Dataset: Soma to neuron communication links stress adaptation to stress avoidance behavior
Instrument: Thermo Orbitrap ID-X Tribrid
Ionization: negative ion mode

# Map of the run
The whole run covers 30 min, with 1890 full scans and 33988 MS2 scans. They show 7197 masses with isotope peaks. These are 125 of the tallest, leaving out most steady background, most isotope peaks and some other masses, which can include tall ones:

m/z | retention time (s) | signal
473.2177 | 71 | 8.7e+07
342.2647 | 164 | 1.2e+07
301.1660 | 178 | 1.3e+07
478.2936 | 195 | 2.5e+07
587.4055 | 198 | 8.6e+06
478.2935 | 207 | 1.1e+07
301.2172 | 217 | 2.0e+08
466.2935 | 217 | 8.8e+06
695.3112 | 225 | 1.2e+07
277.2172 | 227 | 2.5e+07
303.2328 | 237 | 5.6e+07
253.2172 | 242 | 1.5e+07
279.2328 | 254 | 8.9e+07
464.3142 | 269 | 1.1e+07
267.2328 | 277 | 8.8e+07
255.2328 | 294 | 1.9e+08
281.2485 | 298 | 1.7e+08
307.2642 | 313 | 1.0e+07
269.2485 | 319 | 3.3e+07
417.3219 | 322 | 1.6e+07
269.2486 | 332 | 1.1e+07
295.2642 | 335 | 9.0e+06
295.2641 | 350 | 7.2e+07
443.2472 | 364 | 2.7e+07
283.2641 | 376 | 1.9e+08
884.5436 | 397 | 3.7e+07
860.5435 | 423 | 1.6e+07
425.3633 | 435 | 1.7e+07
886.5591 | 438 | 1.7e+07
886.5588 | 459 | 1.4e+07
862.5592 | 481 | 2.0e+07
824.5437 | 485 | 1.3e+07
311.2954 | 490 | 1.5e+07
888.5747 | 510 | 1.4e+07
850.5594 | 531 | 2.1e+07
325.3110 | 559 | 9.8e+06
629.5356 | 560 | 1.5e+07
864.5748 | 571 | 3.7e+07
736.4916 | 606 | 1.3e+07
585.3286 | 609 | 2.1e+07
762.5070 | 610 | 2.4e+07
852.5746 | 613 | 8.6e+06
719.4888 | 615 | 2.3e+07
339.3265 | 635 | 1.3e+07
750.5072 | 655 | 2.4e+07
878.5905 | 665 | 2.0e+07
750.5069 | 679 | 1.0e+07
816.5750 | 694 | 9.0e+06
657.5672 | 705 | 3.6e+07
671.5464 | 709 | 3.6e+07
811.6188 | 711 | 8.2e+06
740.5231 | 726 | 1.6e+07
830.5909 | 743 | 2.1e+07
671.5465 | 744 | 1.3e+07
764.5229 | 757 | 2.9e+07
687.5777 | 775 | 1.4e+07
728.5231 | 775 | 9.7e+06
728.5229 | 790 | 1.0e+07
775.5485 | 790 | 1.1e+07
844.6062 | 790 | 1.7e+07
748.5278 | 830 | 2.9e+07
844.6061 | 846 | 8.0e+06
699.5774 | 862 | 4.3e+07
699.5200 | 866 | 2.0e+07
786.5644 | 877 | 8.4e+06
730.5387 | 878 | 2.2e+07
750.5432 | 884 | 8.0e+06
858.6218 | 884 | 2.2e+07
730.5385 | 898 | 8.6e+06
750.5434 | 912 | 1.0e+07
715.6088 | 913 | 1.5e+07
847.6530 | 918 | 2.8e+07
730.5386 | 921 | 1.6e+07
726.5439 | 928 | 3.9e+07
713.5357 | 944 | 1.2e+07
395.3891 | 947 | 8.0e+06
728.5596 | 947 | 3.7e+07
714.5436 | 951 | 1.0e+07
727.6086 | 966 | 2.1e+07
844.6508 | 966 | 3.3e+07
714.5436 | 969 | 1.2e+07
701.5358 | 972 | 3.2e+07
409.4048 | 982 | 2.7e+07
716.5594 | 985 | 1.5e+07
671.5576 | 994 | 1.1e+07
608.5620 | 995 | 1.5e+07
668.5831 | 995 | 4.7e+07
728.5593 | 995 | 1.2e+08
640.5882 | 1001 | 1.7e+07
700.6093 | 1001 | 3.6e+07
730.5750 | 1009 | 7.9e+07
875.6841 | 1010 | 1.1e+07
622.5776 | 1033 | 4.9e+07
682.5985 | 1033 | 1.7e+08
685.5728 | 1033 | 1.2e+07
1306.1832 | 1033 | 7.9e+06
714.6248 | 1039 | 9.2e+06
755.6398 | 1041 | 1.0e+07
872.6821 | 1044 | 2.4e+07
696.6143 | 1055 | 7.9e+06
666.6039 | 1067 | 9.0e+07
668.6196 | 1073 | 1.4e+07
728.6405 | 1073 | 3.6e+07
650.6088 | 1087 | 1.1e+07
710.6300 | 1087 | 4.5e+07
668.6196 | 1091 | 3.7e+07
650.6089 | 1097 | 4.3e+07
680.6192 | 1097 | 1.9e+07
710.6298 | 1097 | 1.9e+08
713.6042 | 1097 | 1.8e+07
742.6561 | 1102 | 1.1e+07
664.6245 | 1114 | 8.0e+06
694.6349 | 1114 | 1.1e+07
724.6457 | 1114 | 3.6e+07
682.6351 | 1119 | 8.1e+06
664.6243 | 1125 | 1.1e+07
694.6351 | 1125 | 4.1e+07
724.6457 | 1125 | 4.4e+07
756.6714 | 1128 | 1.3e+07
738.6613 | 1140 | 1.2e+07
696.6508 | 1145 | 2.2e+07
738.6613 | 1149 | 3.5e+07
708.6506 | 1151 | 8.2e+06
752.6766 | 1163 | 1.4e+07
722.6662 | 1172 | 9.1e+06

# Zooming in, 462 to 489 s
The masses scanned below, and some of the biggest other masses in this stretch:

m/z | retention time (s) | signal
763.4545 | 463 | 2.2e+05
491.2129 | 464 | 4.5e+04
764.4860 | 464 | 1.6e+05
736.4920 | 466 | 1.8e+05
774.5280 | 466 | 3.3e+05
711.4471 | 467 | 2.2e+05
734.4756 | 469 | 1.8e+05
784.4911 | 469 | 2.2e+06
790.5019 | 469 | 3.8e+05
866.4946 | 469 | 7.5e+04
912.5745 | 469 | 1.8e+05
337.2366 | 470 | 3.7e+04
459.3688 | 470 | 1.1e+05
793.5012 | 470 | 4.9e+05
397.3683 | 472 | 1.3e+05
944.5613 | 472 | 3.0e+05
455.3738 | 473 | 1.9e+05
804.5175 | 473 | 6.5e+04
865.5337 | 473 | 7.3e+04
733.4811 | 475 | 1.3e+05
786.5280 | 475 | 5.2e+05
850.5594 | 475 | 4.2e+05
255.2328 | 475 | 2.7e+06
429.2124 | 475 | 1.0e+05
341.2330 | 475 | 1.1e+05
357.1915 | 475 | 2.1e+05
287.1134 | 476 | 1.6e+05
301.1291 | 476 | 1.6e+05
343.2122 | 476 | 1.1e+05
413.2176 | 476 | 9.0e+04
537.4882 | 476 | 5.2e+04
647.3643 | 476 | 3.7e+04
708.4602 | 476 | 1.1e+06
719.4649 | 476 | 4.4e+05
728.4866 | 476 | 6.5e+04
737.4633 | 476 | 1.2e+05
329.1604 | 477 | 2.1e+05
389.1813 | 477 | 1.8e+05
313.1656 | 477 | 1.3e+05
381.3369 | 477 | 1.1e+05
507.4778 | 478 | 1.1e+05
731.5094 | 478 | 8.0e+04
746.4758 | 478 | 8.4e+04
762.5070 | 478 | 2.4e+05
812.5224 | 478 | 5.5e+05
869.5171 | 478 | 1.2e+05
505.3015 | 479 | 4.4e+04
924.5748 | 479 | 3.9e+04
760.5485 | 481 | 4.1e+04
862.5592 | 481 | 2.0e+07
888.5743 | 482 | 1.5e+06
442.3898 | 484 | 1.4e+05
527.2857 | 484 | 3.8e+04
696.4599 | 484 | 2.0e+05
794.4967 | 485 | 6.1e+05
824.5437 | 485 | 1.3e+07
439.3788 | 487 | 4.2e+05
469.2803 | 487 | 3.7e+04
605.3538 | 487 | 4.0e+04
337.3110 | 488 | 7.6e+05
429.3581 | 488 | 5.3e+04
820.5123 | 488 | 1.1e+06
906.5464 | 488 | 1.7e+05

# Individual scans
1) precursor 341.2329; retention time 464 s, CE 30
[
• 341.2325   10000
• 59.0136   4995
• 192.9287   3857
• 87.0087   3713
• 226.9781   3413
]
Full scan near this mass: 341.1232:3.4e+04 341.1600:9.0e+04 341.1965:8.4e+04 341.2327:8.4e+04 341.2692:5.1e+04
Composition C19H33O5-; not identified further. Confidence 0.93.
Peak assignments:
59.0136 C2H3O2-
87.0087 C3H3O3-
341.2325 precursor

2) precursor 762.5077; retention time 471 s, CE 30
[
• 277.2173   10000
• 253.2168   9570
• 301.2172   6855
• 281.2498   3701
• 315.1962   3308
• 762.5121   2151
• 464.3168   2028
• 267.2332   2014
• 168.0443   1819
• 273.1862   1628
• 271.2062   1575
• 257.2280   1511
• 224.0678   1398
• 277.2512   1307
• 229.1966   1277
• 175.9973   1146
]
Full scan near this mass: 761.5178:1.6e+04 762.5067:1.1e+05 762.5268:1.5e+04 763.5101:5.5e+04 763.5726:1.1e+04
Ion C43H73NO8P-, likely [M-H]- of C43H74NO8P; structure open. Confidence 0.98. Class: Glycerophospholipids.
Chance of each structure for C43H74NO8P [M-H]-:
CCC=CCC=CCC=CCC=CCC=CCCCC(=O)OC(COC(=O)CCCCCCCC=CCCCCCC)COP(=O)(O)OCCN(C)C (7%)
CCC=CCC=CCC=CCC=CCC=CCCCC(=O)OCC(COP(=O)(O)OCCN(C)C)OC(=O)CCCCCCCC=CCCCCCC (4%)
not listed (89%)
Peak assignments:
175.9973 CH7NO7P-
229.1966 C17H25-
253.2168 C16H29O2-
257.2280 C19H29-
267.2332 C17H31O2-
271.2062 C19H27O-
273.1862 C18H25O2-
277.2173 C18H29O2-
301.2172 C20H29O2-
315.1962 C20H27O3-
464.3168 C30H42NO3-
762.5121 precursor

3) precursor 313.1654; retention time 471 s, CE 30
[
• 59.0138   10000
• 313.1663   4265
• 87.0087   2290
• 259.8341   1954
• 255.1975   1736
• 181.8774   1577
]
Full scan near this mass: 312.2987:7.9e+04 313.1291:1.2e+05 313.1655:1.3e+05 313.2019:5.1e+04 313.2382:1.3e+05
Composition C16H25O6-; not identified further. Confidence 0.91.
Peak assignments:
59.0138 C2H3O2-
87.0087 C3H3O3-
313.1663 precursor

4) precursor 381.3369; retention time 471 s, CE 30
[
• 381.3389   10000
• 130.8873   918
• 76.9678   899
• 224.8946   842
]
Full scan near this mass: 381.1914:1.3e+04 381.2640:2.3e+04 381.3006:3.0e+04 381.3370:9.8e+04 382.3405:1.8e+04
Tentative composition C24H45O3-. A better scan would help confirm this.

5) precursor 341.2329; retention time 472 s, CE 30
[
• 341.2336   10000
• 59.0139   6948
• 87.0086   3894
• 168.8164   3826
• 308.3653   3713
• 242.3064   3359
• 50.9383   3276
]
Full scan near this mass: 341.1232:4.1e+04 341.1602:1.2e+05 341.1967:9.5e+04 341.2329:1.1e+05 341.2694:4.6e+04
Tentative composition C19H33O5-. The spectrum may be mixed.

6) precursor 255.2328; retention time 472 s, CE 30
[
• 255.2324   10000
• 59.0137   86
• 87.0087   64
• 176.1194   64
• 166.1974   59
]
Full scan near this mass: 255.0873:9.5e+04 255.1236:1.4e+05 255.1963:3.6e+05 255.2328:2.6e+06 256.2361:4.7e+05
Tentative composition C16H31O2-.

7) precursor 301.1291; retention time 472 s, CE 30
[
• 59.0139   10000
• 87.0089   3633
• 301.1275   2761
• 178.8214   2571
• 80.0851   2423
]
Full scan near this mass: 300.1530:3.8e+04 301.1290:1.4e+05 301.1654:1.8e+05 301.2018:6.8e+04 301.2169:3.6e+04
Composition C14H21O7-; not identified further. A better scan would help confirm this. Confidence 0.97. The spectrum may be mixed.
Peak assignments:
59.0139 C2H3O2-
87.0089 C3H3O3-
301.1275 precursor

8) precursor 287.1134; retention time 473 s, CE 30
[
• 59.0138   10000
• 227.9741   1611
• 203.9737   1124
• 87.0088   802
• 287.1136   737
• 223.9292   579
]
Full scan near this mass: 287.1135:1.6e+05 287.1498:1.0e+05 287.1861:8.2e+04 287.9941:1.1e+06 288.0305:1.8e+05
Tentative composition C13H19O7-. Confidence 0.56. The spectrum may be mixed.
Peak assignments:
59.0138 C2H3O2-
87.0088 C3H3O3-
287.1136 precursor

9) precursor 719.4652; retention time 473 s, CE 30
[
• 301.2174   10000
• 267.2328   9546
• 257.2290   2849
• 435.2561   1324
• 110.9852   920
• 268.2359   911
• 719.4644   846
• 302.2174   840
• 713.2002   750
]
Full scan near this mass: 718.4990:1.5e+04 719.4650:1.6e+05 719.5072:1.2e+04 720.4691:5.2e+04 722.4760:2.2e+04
Ion C41H68O8P-, likely [M-H]- of C41H69O8P; structure open. Confidence 1.00. Class: Glycerophospholipids.
Chance of each structure for C41H69O8P [M-H]-:
CCC=CCC=CCC=CCC=CCC=CCCCC(=O)OC(COC(=O)CCCCCCCC=CCCCCCCC)COP(=O)(O)OC (49%)
CCC=CCC=CCC=CCC=CCCCCC(=O)OC(COC(=O)CCCCCCCC=CCC=CCCCCCC)COP(=O)(O)OC (3%)
CCC=CCC=CCC=CCC=CCC=CCCCC(=O)OCC(COP(=O)(O)OC)OC(=O)CCCCCCCC=CCCCCCCC (in silico) (3%)
not listed (45%)
Peak assignments:
110.9852 CH4O4P-
267.2328 C17H31O2-
301.2174 C20H29O2-
719.4644 precursor

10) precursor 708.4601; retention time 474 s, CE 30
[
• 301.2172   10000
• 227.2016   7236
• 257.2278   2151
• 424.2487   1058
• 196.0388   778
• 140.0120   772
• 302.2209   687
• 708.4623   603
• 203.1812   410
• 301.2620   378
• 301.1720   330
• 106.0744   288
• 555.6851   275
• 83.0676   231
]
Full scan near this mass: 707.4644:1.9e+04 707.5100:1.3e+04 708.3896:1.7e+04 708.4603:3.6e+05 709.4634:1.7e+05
Lipid: PE 14:0_20:5 (C39H68NO8P, [M-H]-). Double-bond positions are not determined.
Peak assignments:
140.0120 C2H7NO4P-
196.0388 C5H11NO5P-
203.1812 C15H23-
227.2016 C14H27O2-
257.2278 C19H29-
301.2172 C20H29O2-
708.4623 precursor

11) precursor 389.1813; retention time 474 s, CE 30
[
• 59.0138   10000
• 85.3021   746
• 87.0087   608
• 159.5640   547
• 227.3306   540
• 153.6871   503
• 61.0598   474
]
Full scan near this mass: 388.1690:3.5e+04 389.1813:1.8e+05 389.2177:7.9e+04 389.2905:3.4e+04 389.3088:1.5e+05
Tentative composition C18H29O9-. Confidence 0.66. The spectrum may be mixed.
Peak assignments:
59.0138 C2H3O2-
87.0087 C3H3O3-

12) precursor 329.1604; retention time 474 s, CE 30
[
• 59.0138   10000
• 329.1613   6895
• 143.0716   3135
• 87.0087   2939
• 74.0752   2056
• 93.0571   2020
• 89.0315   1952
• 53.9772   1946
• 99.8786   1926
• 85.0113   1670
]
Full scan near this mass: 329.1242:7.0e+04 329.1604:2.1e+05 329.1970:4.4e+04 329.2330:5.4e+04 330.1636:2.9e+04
Composition C16H25O7-; not identified further. A better scan would help confirm this. Confidence 0.94.
Peak assignments:
59.0138 C2H3O2-
87.0087 C3H3O3-
143.0716 C7H11O3- (loss of C9H14O4)
329.1613 precursor

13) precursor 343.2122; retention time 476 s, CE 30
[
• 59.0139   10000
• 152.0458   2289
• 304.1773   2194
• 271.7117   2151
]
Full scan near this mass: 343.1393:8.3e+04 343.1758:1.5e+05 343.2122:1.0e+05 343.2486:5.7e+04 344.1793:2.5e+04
Composition C18H31O6-; not identified further. Confidence 0.94.
Peak assignments:
59.0139 C2H3O2-

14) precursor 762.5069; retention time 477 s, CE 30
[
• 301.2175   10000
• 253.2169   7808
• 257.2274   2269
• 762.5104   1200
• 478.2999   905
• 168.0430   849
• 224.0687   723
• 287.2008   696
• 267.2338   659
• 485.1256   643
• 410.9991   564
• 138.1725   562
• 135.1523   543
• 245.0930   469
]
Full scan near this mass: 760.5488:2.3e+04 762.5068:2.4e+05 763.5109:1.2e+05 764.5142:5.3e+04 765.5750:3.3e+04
Ion C43H73NO8P-, likely [M-H]- of C43H74NO8P; structure open. Confidence 0.99. Class: Glycerophospholipids.
Peak assignments:
168.0430 C4H11NO4P-
224.0687 C7H15NO5P-
253.2169 C16H29O2-
257.2274 C19H29-
267.2338 C17H31O2-
287.2008 C19H27O2-
301.2175 C20H29O2-
762.5104 precursor

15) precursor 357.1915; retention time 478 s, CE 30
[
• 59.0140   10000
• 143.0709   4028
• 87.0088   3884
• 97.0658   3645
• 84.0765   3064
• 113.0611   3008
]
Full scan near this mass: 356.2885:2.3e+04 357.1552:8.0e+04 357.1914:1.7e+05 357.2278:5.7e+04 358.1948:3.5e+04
Composition C18H29O7-; not identified further. Confidence 0.99.
Peak assignments:
59.0140 C2H3O2-
87.0088 C3H3O3-
97.0658 C6H9O-
113.0611 C6H9O2-
143.0709 C7H11O3-

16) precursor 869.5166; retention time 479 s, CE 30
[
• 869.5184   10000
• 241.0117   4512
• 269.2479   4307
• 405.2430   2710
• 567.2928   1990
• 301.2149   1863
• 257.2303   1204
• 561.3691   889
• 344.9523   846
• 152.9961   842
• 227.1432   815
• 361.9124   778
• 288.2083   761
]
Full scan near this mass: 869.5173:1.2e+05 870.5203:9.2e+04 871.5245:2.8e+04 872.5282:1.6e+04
Composition C46H78O13P-; not identified further. Confidence 1.00. Class: Glycerophospholipids.
Peak assignments:
152.9961 C3H6O5P-
227.1432 C16H19O-
241.0117 C6H10O8P-
269.2479 C17H33O2-
405.2430 C27H33O3-
567.2928 C26H48O11P-
869.5184 precursor

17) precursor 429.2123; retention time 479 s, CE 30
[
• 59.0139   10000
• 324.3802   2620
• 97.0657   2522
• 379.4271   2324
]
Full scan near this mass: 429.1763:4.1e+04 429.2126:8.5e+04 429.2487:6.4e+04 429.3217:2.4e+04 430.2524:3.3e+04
Tentative composition C21H33O9-. Confidence 0.73. The spectrum may be mixed.
Peak assignments:
59.0139 C2H3O2-
97.0657 C6H9O-

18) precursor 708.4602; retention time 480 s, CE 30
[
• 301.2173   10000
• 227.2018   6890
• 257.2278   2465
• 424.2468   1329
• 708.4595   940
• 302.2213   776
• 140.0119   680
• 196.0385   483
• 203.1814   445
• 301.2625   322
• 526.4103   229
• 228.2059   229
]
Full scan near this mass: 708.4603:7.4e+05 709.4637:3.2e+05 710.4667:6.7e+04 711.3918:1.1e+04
The fragments point to phosphatidylethanolamine: PE 14:0_20:5, C39H68NO8P, [M-H]-.
Peak assignments:
140.0119 C2H7NO4P-
196.0385 C5H11NO5P-
203.1814 C15H23-
227.2018 C14H27O2-
257.2278 C19H29-
301.2173 C20H29O2-
424.2468 C19H39NO7P-
708.4595 precursor

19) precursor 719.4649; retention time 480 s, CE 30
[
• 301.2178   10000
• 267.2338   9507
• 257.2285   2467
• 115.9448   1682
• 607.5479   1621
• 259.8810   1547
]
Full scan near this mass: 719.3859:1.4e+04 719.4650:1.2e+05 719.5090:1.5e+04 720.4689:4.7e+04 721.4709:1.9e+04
Ion C41H68O8P-, likely [M-H]- of C41H69O8P; structure open. Confidence 0.97. Class: Glycerophospholipids.
Chance of each structure for C41H69O8P [M-H]-:
CCC=CCC=CCC=CCC=CCC=CCCCC(=O)OC(COC(=O)CCCCCCCC=CCCCCCCC)COP(=O)(O)OC (49%)
CCC=CCC=CCC=CCC=CCCCCC(=O)OC(COC(=O)CCCCCCCC=CCC=CCCCCCC)COP(=O)(O)OC (3%)
CCC=CCC=CCC=CCC=CCC=CCCCC(=O)OCC(COP(=O)(O)OC)OC(=O)CCCCCCCC=CCCCCCCC (in silico) (3%)
not listed (45%)
Peak assignments:
267.2338 C17H31O2-
301.2178 C20H29O2-

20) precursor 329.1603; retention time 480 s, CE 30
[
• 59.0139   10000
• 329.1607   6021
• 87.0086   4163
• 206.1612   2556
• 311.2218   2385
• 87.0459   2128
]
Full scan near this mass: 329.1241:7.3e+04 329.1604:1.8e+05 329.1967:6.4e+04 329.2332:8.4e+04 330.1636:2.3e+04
Tentative composition C16H25O7-. Confidence 0.67. The spectrum may be mixed.
Peak assignments:
59.0139 C2H3O2-
87.0086 C3H3O3-
87.0459 C4H7O2-
329.1607 precursor

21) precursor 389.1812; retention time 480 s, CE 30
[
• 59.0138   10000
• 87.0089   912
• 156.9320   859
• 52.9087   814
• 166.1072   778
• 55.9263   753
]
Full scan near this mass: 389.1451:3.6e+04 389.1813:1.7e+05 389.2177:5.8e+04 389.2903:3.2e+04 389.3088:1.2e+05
Tentative composition C18H29O9-. Confidence 0.82. The spectrum may be mixed.
Peak assignments:
59.0138 C2H3O2-
87.0089 C3H3O3-

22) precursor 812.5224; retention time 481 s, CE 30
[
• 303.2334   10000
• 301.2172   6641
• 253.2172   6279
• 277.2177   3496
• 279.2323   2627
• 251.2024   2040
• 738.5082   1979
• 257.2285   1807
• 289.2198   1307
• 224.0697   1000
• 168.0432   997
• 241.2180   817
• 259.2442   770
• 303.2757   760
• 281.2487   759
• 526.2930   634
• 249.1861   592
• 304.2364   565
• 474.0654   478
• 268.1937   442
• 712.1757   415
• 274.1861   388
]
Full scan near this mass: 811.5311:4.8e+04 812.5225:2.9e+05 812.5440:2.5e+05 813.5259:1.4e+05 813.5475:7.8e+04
Ion C47H75NO8P-, likely [M-H]- of C47H76NO8P; structure open. Confidence 0.97. Class: Glycerophospholipids.
Chance of each structure for C47H76NO8P [M-H]-:
CCC=CCC=CCC=CCC=CCC=CCCCC(=O)OC(COC(=O)CCCCCCC=CCC=CCC=CCC=CCC)COP(=O)(O)OCCN(C)C (26%)
CCC=CCC=CCC=CCC=CCC=CCC=CCCC(=O)OCC(COP(=O)(O)OCCN(C)C)OC(=O)CCCCCCCC=CCC=CCC=CCC (5%)
PE-NMe2(18:3(6Z,9Z,12Z)/22:6(4Z,7Z,10Z,13Z,16Z,19Z)), CCC=CCC=CCC=CCC=CCC=CCC=CCCC(=O)OC(COC(=O)CCCCC=CCC=CCC=CCCCCC)COP(=O)(O)OCCN(C)C (5%)
not listed (64%)
Peak assignments:
168.0432 C4H11NO4P-
224.0697 C7H15NO5P-
241.2180 C15H29O2-
249.1861 C16H25O2-
251.2024 C16H27O2-
253.2172 C16H29O2-
277.2177 C18H29O2-
279.2323 C18H31O2-
281.2487 C18H33O2-
301.2172 C20H29O2-
303.2334 C20H31O2-
526.2930 C27H45NO7P-

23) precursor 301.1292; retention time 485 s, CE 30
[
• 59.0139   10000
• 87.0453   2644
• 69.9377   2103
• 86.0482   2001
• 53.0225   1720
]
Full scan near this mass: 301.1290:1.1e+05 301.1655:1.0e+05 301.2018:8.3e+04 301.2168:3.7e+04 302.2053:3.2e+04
Tentative composition C14H21O7-. Confidence 0.75. The spectrum may be mixed.
Peak assignments:
59.0139 C2H3O2-
87.0453 C4H7O2-

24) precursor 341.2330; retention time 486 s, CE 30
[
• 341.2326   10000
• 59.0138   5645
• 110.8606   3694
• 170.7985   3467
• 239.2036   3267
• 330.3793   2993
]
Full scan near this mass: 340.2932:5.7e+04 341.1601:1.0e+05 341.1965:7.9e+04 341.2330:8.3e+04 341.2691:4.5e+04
Tentative composition C19H33O5-. The spectrum may be mixed.

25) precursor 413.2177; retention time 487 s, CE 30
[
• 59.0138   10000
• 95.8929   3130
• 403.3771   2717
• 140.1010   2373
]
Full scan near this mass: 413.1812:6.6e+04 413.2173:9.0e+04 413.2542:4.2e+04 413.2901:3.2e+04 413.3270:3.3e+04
Tentative composition C21H33O8-. Confidence 0.64. The spectrum may be mixed.
Peak assignments:
59.0138 C2H3O2-

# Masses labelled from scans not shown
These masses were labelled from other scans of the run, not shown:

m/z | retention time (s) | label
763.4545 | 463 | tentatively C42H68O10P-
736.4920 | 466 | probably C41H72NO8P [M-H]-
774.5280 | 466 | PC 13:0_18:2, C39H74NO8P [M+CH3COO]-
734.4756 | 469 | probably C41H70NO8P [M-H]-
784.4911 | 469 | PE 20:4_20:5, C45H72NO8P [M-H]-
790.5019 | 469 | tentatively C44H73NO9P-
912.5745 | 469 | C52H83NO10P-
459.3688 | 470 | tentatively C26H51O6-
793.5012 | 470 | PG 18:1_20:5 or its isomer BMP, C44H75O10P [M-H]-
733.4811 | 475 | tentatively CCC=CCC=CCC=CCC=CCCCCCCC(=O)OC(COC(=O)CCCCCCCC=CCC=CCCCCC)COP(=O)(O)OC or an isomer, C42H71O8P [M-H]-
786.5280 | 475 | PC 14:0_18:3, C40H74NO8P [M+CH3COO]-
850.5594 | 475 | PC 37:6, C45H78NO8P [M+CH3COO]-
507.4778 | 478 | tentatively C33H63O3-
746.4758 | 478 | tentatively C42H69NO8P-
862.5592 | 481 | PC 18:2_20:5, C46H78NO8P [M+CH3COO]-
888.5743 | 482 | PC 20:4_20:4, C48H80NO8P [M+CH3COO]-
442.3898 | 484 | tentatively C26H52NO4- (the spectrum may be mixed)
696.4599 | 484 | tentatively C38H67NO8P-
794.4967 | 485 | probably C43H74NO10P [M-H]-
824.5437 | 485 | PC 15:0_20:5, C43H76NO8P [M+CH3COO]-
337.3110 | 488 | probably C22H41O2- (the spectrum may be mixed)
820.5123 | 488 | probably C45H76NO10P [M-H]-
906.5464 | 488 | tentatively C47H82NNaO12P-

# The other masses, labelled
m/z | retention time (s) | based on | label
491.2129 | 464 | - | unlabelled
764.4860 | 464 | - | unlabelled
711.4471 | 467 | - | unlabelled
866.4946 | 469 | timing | probably [M-H+CH3COONa]- of the molecule that gives 784.4911 (PE 20:4_20:5)
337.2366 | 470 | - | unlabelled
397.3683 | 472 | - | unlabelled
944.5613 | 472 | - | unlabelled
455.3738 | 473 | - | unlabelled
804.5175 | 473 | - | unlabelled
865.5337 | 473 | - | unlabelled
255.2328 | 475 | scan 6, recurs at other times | tentatively C16H31O2- (perhaps background, or a peak's tail)
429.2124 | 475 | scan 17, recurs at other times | tentatively C21H33O9- (the spectrum may be mixed) (perhaps background, or a peak's tail)
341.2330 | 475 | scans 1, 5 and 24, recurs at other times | C19H33O5- (perhaps background, or a peak's tail)
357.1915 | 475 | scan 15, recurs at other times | C18H29O7- (perhaps background, or a peak's tail)
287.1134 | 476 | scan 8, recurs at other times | tentatively C13H19O7- (the spectrum may be mixed) (perhaps background, or a peak's tail)
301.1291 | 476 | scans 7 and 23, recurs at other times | probably C14H21O7- (the spectrum may be mixed) (perhaps background, or a peak's tail)
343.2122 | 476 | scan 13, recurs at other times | C18H31O6- (perhaps background, or a peak's tail)
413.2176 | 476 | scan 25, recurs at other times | tentatively C21H33O8- (the spectrum may be mixed) (perhaps background, or a peak's tail)
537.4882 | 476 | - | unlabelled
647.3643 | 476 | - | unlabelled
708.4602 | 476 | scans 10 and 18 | PE 14:0_20:5, C39H68NO8P [M-H]-
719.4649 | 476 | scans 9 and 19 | probably C41H69O8P [M-H]-
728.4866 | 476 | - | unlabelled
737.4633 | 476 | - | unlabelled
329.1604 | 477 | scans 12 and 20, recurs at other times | probably C16H25O7- (perhaps background, or a peak's tail)
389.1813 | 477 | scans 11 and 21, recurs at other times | tentatively C18H29O9- (the spectrum may be mixed) (perhaps background, or a peak's tail)
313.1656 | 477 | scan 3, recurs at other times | C16H25O6- (perhaps background, or a peak's tail)
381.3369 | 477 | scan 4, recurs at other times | tentatively C24H45O3- (perhaps background, or a peak's tail)
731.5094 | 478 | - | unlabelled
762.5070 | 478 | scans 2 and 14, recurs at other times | probably C43H74NO8P [M-H]- (perhaps background, or a peak's tail)
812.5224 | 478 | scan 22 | probably C47H76NO8P [M-H]-
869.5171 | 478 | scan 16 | C46H78O13P-
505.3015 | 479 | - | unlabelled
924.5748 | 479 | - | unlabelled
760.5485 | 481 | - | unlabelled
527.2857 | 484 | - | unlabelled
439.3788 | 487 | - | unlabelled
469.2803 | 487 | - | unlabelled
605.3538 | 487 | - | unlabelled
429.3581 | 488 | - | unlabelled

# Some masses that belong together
- At 469 s, 2 masses probably come from one molecule, PE 20:4_20:5 (C45H72NO8P): 784.4911 [M-H]- and 866.4946 [M-H+CH3COONa]-.